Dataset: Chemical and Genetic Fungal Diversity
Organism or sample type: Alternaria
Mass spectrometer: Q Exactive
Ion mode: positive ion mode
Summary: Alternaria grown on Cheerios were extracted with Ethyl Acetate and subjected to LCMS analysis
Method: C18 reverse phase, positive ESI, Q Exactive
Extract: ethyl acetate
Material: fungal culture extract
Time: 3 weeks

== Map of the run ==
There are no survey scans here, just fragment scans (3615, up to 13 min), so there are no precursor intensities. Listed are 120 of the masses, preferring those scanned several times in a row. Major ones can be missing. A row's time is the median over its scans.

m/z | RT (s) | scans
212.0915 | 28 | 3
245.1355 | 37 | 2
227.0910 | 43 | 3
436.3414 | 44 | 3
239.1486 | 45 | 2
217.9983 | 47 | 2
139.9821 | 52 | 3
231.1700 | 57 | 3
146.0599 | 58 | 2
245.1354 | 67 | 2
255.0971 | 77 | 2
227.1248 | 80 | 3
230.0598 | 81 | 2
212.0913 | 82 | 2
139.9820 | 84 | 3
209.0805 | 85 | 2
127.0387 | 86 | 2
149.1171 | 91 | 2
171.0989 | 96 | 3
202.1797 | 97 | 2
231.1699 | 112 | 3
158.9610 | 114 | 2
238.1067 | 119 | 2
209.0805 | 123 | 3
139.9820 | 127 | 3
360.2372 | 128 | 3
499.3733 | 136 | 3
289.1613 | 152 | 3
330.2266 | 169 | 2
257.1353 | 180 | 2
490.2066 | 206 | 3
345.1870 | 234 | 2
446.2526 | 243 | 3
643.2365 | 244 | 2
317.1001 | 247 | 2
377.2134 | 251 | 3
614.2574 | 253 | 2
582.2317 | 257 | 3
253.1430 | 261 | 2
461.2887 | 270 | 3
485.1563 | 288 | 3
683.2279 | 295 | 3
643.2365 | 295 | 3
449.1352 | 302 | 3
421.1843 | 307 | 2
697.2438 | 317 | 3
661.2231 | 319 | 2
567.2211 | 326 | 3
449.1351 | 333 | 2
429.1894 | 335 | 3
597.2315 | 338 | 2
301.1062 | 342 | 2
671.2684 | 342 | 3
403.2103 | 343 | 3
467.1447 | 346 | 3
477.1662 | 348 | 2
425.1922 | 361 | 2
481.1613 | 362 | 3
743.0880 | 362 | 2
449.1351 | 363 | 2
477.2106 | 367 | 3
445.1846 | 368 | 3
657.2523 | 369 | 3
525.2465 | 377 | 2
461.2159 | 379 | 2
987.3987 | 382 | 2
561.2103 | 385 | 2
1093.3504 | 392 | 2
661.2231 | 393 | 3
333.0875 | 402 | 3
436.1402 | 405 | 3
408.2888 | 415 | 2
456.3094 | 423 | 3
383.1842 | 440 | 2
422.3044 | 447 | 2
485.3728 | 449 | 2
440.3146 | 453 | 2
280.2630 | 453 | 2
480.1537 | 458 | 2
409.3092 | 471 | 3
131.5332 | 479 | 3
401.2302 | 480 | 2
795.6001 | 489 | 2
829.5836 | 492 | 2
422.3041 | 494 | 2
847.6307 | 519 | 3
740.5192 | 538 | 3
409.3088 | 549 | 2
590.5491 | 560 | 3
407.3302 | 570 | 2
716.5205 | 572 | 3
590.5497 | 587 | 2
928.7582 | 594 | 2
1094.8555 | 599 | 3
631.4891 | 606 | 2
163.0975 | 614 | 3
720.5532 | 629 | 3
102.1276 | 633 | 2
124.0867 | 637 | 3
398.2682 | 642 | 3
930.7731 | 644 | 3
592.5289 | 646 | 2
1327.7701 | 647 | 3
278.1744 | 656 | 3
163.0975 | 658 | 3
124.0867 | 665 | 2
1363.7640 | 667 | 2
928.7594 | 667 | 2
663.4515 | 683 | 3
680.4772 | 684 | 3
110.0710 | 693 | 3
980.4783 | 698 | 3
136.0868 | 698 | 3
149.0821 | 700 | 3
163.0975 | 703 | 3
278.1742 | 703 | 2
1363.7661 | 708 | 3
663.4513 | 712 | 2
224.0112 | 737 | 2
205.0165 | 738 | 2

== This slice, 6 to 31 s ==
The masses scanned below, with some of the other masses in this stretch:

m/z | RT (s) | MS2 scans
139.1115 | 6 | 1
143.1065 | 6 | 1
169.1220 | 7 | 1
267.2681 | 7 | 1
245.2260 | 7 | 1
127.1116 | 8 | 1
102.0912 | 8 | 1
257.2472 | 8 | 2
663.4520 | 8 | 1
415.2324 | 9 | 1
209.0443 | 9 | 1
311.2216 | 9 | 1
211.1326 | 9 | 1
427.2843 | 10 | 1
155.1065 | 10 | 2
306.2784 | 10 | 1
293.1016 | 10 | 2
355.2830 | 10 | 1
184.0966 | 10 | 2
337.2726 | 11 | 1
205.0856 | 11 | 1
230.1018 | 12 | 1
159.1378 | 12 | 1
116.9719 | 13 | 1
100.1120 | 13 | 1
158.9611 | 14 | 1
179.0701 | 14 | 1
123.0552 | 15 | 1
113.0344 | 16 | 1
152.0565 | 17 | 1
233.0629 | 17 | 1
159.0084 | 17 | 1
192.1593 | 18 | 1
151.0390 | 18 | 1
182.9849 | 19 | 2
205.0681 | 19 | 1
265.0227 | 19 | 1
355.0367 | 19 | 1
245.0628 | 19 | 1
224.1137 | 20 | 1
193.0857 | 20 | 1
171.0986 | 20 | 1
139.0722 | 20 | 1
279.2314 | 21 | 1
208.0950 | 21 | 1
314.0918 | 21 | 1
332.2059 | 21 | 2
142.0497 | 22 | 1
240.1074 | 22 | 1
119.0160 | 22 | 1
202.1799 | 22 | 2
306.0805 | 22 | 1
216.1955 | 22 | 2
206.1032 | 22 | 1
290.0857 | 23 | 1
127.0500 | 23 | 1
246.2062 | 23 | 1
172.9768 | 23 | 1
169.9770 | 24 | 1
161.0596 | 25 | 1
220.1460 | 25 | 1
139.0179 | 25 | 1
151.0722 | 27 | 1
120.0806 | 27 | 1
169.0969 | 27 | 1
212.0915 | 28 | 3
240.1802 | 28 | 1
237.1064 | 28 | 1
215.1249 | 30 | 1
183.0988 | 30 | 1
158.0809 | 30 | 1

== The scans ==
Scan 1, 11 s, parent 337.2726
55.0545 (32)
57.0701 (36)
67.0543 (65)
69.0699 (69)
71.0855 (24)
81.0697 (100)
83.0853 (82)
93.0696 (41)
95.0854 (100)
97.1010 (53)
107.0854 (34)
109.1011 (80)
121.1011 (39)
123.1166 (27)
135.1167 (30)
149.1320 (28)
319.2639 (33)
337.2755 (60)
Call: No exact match. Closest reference: MG 18:1 ([M+H-H2O]+ 339.2894), shifted by -2.0157 (-H2). Ion formula C21H37O3+. The link is tentative.
Peak formulas, by exact mass: m/z 55.0545 C4H7+; m/z 57.0701 C4H9+; m/z 67.0543 C5H7+; m/z 69.0699 C5H9+; m/z 71.0855 C5H11+; m/z 81.0697 C6H9+; m/z 83.0853 C6H11+; m/z 93.0696 C7H9+; m/z 95.0854 C7H11+; m/z 97.1010 C7H13+; m/z 107.0854 C8H11+; m/z 109.1011 C8H13+; m/z 121.1011 C9H13+; m/z 123.1166 C9H15+; m/z 135.1167 C10H15+; m/z 149.1320 C11H17+; m/z 319.2639 C21H35O2+ (H2O lost); m/z 337.2755 C21H37O3+ (precursor)

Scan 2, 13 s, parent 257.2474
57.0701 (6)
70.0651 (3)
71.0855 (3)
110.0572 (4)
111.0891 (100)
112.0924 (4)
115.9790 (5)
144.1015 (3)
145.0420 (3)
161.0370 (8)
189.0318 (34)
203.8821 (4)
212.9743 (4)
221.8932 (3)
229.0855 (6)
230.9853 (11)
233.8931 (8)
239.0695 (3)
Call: Tentative composition C16H33O2+. Much of the strong signal is not assigned to this ion.

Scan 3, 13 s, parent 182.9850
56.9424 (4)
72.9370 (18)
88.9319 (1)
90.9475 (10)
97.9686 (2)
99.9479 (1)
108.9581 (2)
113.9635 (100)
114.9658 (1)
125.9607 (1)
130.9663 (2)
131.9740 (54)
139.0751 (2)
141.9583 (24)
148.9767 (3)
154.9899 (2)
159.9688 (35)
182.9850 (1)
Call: Reads as inorganic or metal-containing ion. Confidence 0.80.

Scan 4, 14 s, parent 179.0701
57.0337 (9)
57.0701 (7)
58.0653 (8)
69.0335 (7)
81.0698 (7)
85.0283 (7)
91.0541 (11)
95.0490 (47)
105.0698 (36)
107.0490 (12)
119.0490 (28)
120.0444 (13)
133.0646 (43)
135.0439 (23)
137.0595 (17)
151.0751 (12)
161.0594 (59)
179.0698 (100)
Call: Ion C10H11O3+, likely [M+H]+ of C10H10O3; structure open. Confidence 0.85.
Peak formulas, by exact mass: m/z 57.0337 C3H5O+; m/z 69.0335 C4H5O+; m/z 81.0698 C6H9+ (C4H2O3 lost); m/z 85.0283 C4H5O2+ (C6H6O lost); m/z 91.0541 C7H7+ (C3H4O3 lost); m/z 95.0490 C6H7O+ (C4H4O2 lost); m/z 105.0698 C8H9+ (C2H2O3 lost); m/z 107.0490 C7H7O+ (C3H4O2 lost); m/z 119.0490 C8H7O+ (C2H4O2 lost); m/z 133.0646 C9H9O+ (CH2O2 lost); m/z 135.0439 C8H7O2+ (C2H4O lost); m/z 137.0595 C8H9O2+ (C2H2O lost); m/z 151.0751 C9H11O2+ (CO lost); m/z 161.0594 C10H9O2+ (H2O lost); m/z 179.0698 C10H11O3+ (precursor)

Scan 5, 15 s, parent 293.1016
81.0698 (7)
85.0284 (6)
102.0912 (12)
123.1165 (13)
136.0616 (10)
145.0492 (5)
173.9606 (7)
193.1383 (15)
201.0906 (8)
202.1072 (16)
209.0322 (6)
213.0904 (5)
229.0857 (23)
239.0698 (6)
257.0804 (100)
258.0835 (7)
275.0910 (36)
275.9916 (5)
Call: [M+H]+ of C15H16O6, probably Altenuene, COc1cc(O)c2c(c1)C1=CC(O)C(O)CC1(C)OC2=O. Confidence 0.75.
Peak formulas, by exact mass: m/z 81.0698 C6H9+; m/z 85.0284 C4H5O2+; m/z 145.0492 C6H9O4+; m/z 201.0906 C13H13O2+ (C2H4O4 lost); m/z 213.0904 C14H13O2+ (CH4O4 lost); m/z 229.0857 C14H13O3+ (CH2O2 + H2O lost); m/z 239.0698 C15H11O3+ (3 H2O lost); m/z 257.0804 C15H13O4+ (2 H2O lost); m/z 275.0910 C15H15O5+ (H2O lost)
Chance of each structure for C15H16O6 [M+H]+: Altenuene, COc1cc(O)c2c(c1)C1=CC(O)C(O)CC1(C)OC2=O 0.75; not listed 0.25

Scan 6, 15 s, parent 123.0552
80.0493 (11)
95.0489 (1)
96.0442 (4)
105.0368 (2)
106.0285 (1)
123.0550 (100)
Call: C6H6N2O, seen as [M+H]+; assigned to Nicotinamide, NC(=O)c1cccnc1. Confidence 0.91.
Peak formulas, by exact mass: m/z 80.0493 C5H6N+ (HNCO lost); m/z 96.0442 C5H6NO+ (HCN lost); m/z 106.0285 C6H4NO+ (NH3 lost); m/z 123.0550 C6H7N2O+ (precursor)
Chance of each structure for C6H6N2O [M+H]+: Nicotinamide, NC(=O)c1cccnc1 0.91; not listed 0.09

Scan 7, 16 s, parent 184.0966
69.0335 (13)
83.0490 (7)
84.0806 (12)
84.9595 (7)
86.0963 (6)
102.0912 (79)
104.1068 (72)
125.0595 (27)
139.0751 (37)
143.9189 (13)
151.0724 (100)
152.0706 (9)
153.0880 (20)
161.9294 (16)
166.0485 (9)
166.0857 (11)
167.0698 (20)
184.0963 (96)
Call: Tentative composition C9H14NO3+.

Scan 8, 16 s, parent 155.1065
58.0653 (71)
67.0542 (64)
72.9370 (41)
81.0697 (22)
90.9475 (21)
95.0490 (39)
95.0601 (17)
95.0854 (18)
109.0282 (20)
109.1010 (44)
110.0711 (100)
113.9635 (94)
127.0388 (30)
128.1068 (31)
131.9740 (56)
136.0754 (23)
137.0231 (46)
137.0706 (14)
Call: Precursor loses CH2O2 to 109.1010, C2H4O2 to 95.0854. Small ions: 110.0711 C5H8N3+, 109.1010 C8H13+, 95.0854 C7H11+, 95.0601 C5H7N2+, 95.0490 C6H7O+, 81.0697 C6H9+, 67.0542 C5H7+.

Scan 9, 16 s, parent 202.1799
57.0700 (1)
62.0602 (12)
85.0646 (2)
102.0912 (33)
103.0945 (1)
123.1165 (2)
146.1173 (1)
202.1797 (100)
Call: [M+H]+ of C11H23NO2, probably 4-Hydroxy-1-(2-hydroxyethyl)-2,2,6,6-tetramethylpiperidine, CC1(C)CC(O)CC(C)(C)N1CCO. Confidence 0.78.
Peak formulas, by exact mass: m/z 62.0602 C2H8NO+; m/z 85.0646 C5H9O+; m/z 102.0912 C5H12NO+; m/z 123.1165 C9H15+; m/z 146.1173 C7H16NO2+ (C4H8 lost); m/z 202.1797 C11H24NO2+ (precursor)
Chance of each structure for C11H23NO2 [M+H]+: 4-Hydroxy-1-(2-hydroxyethyl)-2,2,6,6-tetramethylpiperidine, CC1(C)CC(O)CC(C)(C)N1CCO 0.78; 1-(2-hydroxyethyl)-2,2,5,6-tetramethylpiperidin-4-ol, CC1C(O)CC(C)(C)N(CCO)C1C 0.04; 1-(2-hydroxyethyl)-2,2,5,5-tetramethylpiperidin-4-ol, CC1(C)CN(CCO)C(C)(C)CC1O 0.04; not listed 0.14

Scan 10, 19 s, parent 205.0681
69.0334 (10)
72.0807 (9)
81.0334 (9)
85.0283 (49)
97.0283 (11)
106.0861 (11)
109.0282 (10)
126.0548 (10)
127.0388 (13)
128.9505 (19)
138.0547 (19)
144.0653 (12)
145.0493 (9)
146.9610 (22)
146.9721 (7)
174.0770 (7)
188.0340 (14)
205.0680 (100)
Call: Tentative composition C6H14NaO6+. A better scan would help confirm this.

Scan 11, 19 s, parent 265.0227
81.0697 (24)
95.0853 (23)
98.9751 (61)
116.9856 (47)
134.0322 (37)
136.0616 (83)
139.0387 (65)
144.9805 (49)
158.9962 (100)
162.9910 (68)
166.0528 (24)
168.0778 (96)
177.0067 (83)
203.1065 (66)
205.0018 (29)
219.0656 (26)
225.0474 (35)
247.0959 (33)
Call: Reads as calcium adduct ion (CaC7H13O8+). Confidence 0.50.

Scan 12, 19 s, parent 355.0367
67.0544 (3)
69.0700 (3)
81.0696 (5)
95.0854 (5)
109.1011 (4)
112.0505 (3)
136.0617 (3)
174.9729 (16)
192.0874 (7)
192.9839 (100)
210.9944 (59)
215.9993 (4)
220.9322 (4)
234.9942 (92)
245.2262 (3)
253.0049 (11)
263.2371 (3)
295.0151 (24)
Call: Tentative formulas, best first: C9H15N4O7S2+, score 0.15. Precursor loses C2H4O2 to 295.0151, C6H10O5 to 192.9839, C6H12O6 to 174.9729.

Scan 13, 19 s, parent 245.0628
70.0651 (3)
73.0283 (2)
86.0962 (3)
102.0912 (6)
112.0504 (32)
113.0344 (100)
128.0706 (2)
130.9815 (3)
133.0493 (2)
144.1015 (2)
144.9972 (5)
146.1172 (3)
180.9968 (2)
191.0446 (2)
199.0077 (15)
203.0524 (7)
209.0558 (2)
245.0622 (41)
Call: Tentative composition C8H14NaO7+. Another ion of the same compound would help confirm this. Much of the strong signal is not assigned to this ion.

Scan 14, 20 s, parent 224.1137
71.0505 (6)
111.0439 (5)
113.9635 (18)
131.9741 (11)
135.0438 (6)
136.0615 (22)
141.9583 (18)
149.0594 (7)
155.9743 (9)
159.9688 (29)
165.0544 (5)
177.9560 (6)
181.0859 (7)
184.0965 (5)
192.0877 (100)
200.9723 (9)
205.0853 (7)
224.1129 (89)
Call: Tentative formulas, best first: C9H14N5O2+, score 0.27. Precursor loses CH4O to 192.0877. Small ions: 136.0615 C5H6N5+.

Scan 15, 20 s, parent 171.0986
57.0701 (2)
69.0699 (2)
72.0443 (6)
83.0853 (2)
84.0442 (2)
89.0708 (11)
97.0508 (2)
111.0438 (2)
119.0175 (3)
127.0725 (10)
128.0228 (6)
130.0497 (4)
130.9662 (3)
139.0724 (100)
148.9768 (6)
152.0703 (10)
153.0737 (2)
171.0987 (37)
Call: [M+H]+ of C5H10N6O, probably 2-N-(methoxymethyl)-1,3,5-triazine-2,4,6-triamine, COCNc1nc(N)nc(N)n1. Confidence 0.71.
Peak formulas, by exact mass: m/z 89.0708 C3H9N2O+ (C2H2N4 lost); m/z 171.0987 C5H11N6O+ (precursor)
Chance of each structure for C5H10N6O [M+H]+: 2-N-(methoxymethyl)-1,3,5-triazine-2,4,6-triamine, COCNc1nc(N)nc(N)n1 0.71; not listed 0.29

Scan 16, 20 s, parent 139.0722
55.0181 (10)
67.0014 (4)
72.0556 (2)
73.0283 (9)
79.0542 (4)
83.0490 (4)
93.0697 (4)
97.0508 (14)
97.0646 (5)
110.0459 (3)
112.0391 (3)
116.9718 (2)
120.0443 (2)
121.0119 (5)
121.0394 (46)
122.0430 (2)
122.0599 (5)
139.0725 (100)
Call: The ion is C4H7N6+. A better scan would help confirm this.

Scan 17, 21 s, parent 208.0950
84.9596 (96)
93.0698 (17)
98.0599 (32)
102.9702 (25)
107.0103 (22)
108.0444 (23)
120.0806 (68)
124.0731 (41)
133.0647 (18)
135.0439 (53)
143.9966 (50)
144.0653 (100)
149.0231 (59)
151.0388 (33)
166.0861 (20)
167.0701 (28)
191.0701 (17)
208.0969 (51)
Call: Small ions: 144.0653 C6H10NO3+, 120.0806 C8H10N+, 108.0444 C6H6NO+, 98.0599 C5H8NO+, 93.0698 C7H9+.

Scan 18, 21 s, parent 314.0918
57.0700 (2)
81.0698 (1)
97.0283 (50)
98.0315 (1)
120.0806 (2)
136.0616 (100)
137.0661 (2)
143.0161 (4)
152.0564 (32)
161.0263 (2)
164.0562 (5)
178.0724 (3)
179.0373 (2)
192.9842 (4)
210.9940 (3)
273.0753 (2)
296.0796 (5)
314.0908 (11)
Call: [M+H]+ of C11H15N5O4S, probably 5'-Deoxy-5'-(methylsulfinyl)adenosine, C[S+]([O-])CC1OC(n2cnc3c(N)ncnc32)C(O)C1O. Confidence 0.70.
Peak formulas, by exact mass: m/z 97.0283 C5H5O2+; m/z 136.0616 C5H6N5+ protonated adenine; m/z 152.0564 C5H6N5O+; m/z 164.0562 C6H6N5O+; m/z 296.0796 C11H14N5O3S+ (H2O lost); m/z 314.0908 C11H16N5O4S+ (precursor)
Chance of each structure for C11H15N5O4S [M+H]+: 5'-Deoxy-5'-(methylsulfinyl)adenosine, C[S+]([O-])CC1OC(n2cnc3c(N)ncnc32)C(O)C1O 0.70; not listed 0.30

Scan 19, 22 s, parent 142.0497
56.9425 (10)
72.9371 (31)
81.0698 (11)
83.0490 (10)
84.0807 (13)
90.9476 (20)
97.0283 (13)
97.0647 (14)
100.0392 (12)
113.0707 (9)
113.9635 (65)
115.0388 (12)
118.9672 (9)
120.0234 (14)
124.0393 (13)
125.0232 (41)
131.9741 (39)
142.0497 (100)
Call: The ion is C6H8NO3+. A better scan would help confirm this.

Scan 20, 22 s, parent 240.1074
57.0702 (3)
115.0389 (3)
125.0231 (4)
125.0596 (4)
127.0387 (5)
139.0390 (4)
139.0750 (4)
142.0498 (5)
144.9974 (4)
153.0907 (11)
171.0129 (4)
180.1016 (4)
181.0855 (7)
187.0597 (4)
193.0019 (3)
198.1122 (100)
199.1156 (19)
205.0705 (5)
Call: Tentative composition C8H18NO7+. Another ion of the same compound would help confirm this. Much of the strong signal is not assigned to this ion.

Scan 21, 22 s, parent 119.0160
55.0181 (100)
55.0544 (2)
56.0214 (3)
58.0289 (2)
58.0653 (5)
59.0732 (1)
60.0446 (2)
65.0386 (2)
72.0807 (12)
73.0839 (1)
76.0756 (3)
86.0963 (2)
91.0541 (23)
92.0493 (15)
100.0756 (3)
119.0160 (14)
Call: Small ions: 55.0181 C3H3O+.

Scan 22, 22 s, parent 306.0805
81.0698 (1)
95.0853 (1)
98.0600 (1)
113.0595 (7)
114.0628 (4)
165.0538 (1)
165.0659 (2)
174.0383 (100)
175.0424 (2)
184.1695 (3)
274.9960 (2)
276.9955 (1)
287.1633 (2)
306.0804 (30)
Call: [M+Na]+ of C10H13N5O5; probably Guanosine, Nc1nc2c(ncn2C2OC(CO)C(O)C2O)c(=O)[nH]1 or a near isomer. Confidence 0.76. Likely class: Purine nucleosides.
Peak formulas, by exact mass: m/z 113.0595 C6H9O2+; m/z 174.0383 C5H5N5NaO+; m/z 306.0804 C10H13N5NaO5+ (precursor)
Chance of each structure for C10H13N5O5 [M+Na]+: Guanosine, Nc1nc2c(ncn2C2OC(CO)C(O)C2O)c(=O)[nH]1 0.38; not listed 0.62

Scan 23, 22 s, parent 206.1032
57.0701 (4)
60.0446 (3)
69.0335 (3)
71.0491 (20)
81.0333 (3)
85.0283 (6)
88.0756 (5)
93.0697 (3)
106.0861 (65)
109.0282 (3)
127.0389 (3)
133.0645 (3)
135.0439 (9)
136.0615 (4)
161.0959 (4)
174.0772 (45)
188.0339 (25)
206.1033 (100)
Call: Precursor loses CH4O to 174.0772. Small ions: 174.0772 C8H8N5+, 136.0615 C5H6N5+, 106.0861 C4H12NO2+, 88.0756 C4H10NO+, 85.0283 C4H5O2+, 71.0491 C4H7O+, 69.0335 C4H5O+, 57.0701 C4H9+.

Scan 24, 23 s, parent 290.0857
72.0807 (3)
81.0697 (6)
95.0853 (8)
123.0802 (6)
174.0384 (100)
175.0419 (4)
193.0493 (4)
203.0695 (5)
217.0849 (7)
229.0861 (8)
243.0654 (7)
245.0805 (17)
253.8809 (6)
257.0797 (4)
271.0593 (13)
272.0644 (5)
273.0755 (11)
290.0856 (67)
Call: Ion C10H13N5NaO4+, likely [M+Na]+ of C10H13N5O4; structure open. Confidence 0.93.
Peak formulas, by exact mass: m/z 81.0697 C6H9+; m/z 95.0853 C7H11+; m/z 174.0384 C5H5N5NaO+; m/z 290.0856 C10H13N5NaO4+ (precursor)

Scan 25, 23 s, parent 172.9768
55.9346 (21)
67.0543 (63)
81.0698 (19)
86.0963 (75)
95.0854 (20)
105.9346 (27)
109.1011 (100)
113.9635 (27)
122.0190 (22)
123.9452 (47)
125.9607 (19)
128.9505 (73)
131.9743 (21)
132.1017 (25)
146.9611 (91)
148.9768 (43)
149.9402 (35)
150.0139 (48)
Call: Reads as iron adduct ion (FeC4H7NO3+). Confidence 0.95.

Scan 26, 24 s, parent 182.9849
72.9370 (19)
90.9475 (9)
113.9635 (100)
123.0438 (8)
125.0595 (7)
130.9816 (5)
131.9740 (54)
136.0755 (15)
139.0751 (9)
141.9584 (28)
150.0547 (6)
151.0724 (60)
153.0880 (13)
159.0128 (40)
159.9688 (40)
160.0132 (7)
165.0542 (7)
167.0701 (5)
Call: Reads as iron adduct ion (FeC5H7N2O2+). A better scan would help confirm this. Confidence 0.91.

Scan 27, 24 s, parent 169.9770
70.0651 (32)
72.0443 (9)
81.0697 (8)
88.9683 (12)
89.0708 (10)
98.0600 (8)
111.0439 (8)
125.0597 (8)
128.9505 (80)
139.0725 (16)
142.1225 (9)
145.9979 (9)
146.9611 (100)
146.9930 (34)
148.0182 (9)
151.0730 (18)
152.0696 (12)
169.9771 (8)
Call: Reads as iron adduct ion (FeC4H6N2O2+). Confidence 0.95.

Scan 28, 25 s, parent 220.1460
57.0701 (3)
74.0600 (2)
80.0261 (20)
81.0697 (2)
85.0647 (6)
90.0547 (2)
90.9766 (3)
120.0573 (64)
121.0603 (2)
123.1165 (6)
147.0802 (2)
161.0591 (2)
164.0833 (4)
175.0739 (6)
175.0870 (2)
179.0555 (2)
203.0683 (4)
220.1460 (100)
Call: Ion C11H23ClNO+, likely [M+H]+ of C11H22ClNO; structure open. Confidence 0.76.
Peak formulas, by exact mass: m/z 57.0701 C4H9+; m/z 80.0261 C2H7ClN+; m/z 85.0647 C5H9O+; m/z 120.0573 C5H11ClN+; m/z 123.1165 C9H15+; m/z 164.0833 C7H15ClNO+ (C4H8 lost); m/z 220.1460 C11H23ClNO+ (precursor)
Chance of each structure for C11H22ClNO [M+H]+: CC1(C)CC(O)CC(C)(C)N1CCCl (in silico) 0.18; not listed 0.82

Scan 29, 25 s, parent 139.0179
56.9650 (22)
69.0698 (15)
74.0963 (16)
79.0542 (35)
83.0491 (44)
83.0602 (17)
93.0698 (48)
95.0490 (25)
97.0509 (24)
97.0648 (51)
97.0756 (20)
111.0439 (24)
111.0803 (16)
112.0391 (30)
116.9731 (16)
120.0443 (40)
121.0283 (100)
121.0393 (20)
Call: Unknown.

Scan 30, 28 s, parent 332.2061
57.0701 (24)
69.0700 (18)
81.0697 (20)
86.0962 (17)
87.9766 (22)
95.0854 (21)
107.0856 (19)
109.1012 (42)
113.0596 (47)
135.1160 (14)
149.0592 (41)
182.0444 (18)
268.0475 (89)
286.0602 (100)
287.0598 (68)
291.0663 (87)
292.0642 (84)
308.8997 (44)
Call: Tentative composition C16H30NO6+. A better scan would help confirm this. Much of the strong signal is not assigned to this ion.

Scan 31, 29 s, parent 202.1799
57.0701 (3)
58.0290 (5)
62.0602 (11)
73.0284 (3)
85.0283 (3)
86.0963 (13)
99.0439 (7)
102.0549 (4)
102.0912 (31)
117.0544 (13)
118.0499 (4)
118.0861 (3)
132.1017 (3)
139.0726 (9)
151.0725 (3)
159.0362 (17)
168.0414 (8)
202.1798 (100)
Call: Ion C11H24NO2+, likely [M+H]+ of C11H23NO2; structure open. Confidence 0.75.
Peak formulas, by exact mass: m/z 57.0701 C4H9+; m/z 58.0290 C2H4NO+; m/z 62.0602 C2H8NO+; m/z 73.0284 C3H5O2+; m/z 85.0283 C4H5O2+; m/z 86.0963 C5H12N+; m/z 99.0439 C5H7O2+; m/z 102.0549 C4H8NO2+; m/z 102.0912 C5H12NO+; m/z 118.0861 C5H12NO2+ (C6H12 lost); m/z 132.1017 C6H14NO2+ (C5H10 lost); m/z 202.1798 C11H24NO2+ (precursor)
Chance of each structure for C11H23NO2 [M+H]+: 4-Hydroxy-1-(2-hydroxyethyl)-2,2,6,6-tetramethylpiperidine, CC1(C)CC(O)CC(C)(C)N1CCO 0.15; not listed 0.85

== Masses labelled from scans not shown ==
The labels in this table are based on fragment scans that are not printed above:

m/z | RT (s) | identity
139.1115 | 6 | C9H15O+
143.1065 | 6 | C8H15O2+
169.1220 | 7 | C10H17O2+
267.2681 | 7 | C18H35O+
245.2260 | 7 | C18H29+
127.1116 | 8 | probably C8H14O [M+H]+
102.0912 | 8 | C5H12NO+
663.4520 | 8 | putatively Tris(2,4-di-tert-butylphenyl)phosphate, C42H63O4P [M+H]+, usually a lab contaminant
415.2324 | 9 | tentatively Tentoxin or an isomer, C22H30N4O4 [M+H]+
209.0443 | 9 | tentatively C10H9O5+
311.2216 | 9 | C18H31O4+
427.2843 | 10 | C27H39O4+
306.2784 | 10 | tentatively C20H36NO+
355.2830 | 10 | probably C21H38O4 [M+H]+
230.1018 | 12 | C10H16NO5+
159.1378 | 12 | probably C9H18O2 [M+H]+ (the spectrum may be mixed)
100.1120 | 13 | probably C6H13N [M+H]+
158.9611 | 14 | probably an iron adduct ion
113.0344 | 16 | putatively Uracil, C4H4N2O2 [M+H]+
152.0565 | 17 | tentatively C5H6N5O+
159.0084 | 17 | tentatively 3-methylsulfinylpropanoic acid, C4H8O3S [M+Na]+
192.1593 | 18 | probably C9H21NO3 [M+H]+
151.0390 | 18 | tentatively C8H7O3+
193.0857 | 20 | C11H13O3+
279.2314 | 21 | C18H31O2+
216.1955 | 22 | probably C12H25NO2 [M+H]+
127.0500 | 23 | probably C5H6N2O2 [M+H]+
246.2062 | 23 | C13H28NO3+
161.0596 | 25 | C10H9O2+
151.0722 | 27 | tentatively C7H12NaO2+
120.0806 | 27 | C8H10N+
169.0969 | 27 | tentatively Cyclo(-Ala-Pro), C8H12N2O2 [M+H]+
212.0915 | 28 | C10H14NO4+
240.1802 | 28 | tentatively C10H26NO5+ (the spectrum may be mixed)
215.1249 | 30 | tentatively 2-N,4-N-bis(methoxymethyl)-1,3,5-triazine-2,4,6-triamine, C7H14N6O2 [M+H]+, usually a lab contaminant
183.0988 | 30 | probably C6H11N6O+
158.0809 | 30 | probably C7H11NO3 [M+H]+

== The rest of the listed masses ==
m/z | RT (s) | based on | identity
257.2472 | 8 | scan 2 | tentatively C16H33O2+ (the spectrum may be mixed)
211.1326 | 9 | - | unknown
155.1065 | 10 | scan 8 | unknown
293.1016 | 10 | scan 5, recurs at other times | likely Altenuene, C15H16O6 [M+H]+ (perhaps background, or a peak's tail)
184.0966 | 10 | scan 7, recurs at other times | tentatively C9H14NO3+ (perhaps background, or a peak's tail)
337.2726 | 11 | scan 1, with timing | probably [M+H-H2O]+ of the molecule that gives 355.2830 (C21H38O4)
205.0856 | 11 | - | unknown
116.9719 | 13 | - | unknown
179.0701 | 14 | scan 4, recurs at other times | probably C10H10O3 [M+H]+ (perhaps background, or a peak's tail)
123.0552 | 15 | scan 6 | Nicotinamide, C6H6N2O [M+H]+
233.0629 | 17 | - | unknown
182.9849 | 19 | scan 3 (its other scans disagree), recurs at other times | probably an inorganic or metal-containing ion (perhaps background, or a peak's tail)
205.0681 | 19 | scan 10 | tentatively C6H14NaO6+
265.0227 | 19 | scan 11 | probably a calcium adduct ion
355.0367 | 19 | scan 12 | unknown
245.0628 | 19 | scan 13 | tentatively C8H14NaO7+ (the spectrum may be mixed)
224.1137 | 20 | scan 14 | unknown
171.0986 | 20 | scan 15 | likely 2-N-(methoxymethyl)-1,3,5-triazine-2,4,6-triamine, C5H10N6O [M+H]+
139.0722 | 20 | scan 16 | probably C4H7N6+
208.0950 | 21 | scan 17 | unknown
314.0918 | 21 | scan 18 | likely 5'-Deoxy-5'-(methylsulfinyl)adenosine, C11H15N5O4S [M+H]+
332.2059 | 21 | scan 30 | tentatively C16H30NO6+ (the spectrum may be mixed)
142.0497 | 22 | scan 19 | probably C6H8NO3+
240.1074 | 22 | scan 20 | tentatively C8H18NO7+ (the spectrum may be mixed)
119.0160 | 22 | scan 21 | unknown
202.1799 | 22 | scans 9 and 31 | likely 4-Hydroxy-1-(2-hydroxyethyl)-2,2,6,6-tetramethylpiperidine, C11H23NO2 [M+H]+, usually a lab contaminant
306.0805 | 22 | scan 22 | likely Guanosine or an isomer, C10H13N5O5 [M+Na]+
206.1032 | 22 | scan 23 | unknown
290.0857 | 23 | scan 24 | probably C10H13N5O4 [M+Na]+
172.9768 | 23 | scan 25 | probably an iron adduct ion
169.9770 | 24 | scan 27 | probably an iron adduct ion
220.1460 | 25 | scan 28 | probably C11H22ClNO [M+H]+
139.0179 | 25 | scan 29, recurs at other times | unknown (perhaps background, or a peak's tail)
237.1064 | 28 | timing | probably [M+Na]+ of the molecule that gives 215.1249 (C7H14N6O2), usually a lab contaminant

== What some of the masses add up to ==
- At 10 s, 2 masses probably come from one molecule, C21H38O4: 355.2830 [M+H]+ and 337.2726 [M+H-H2O]+.
- At 30 s, 2 masses probably come from one molecule, tentatively 2-N,4-N-bis(methoxymethyl)-1,3,5-triazine-2,4,6-triamine (C7H14N6O2), usually a lab contaminant: 215.1249 [M+H]+ and 237.1064 [M+Na]+.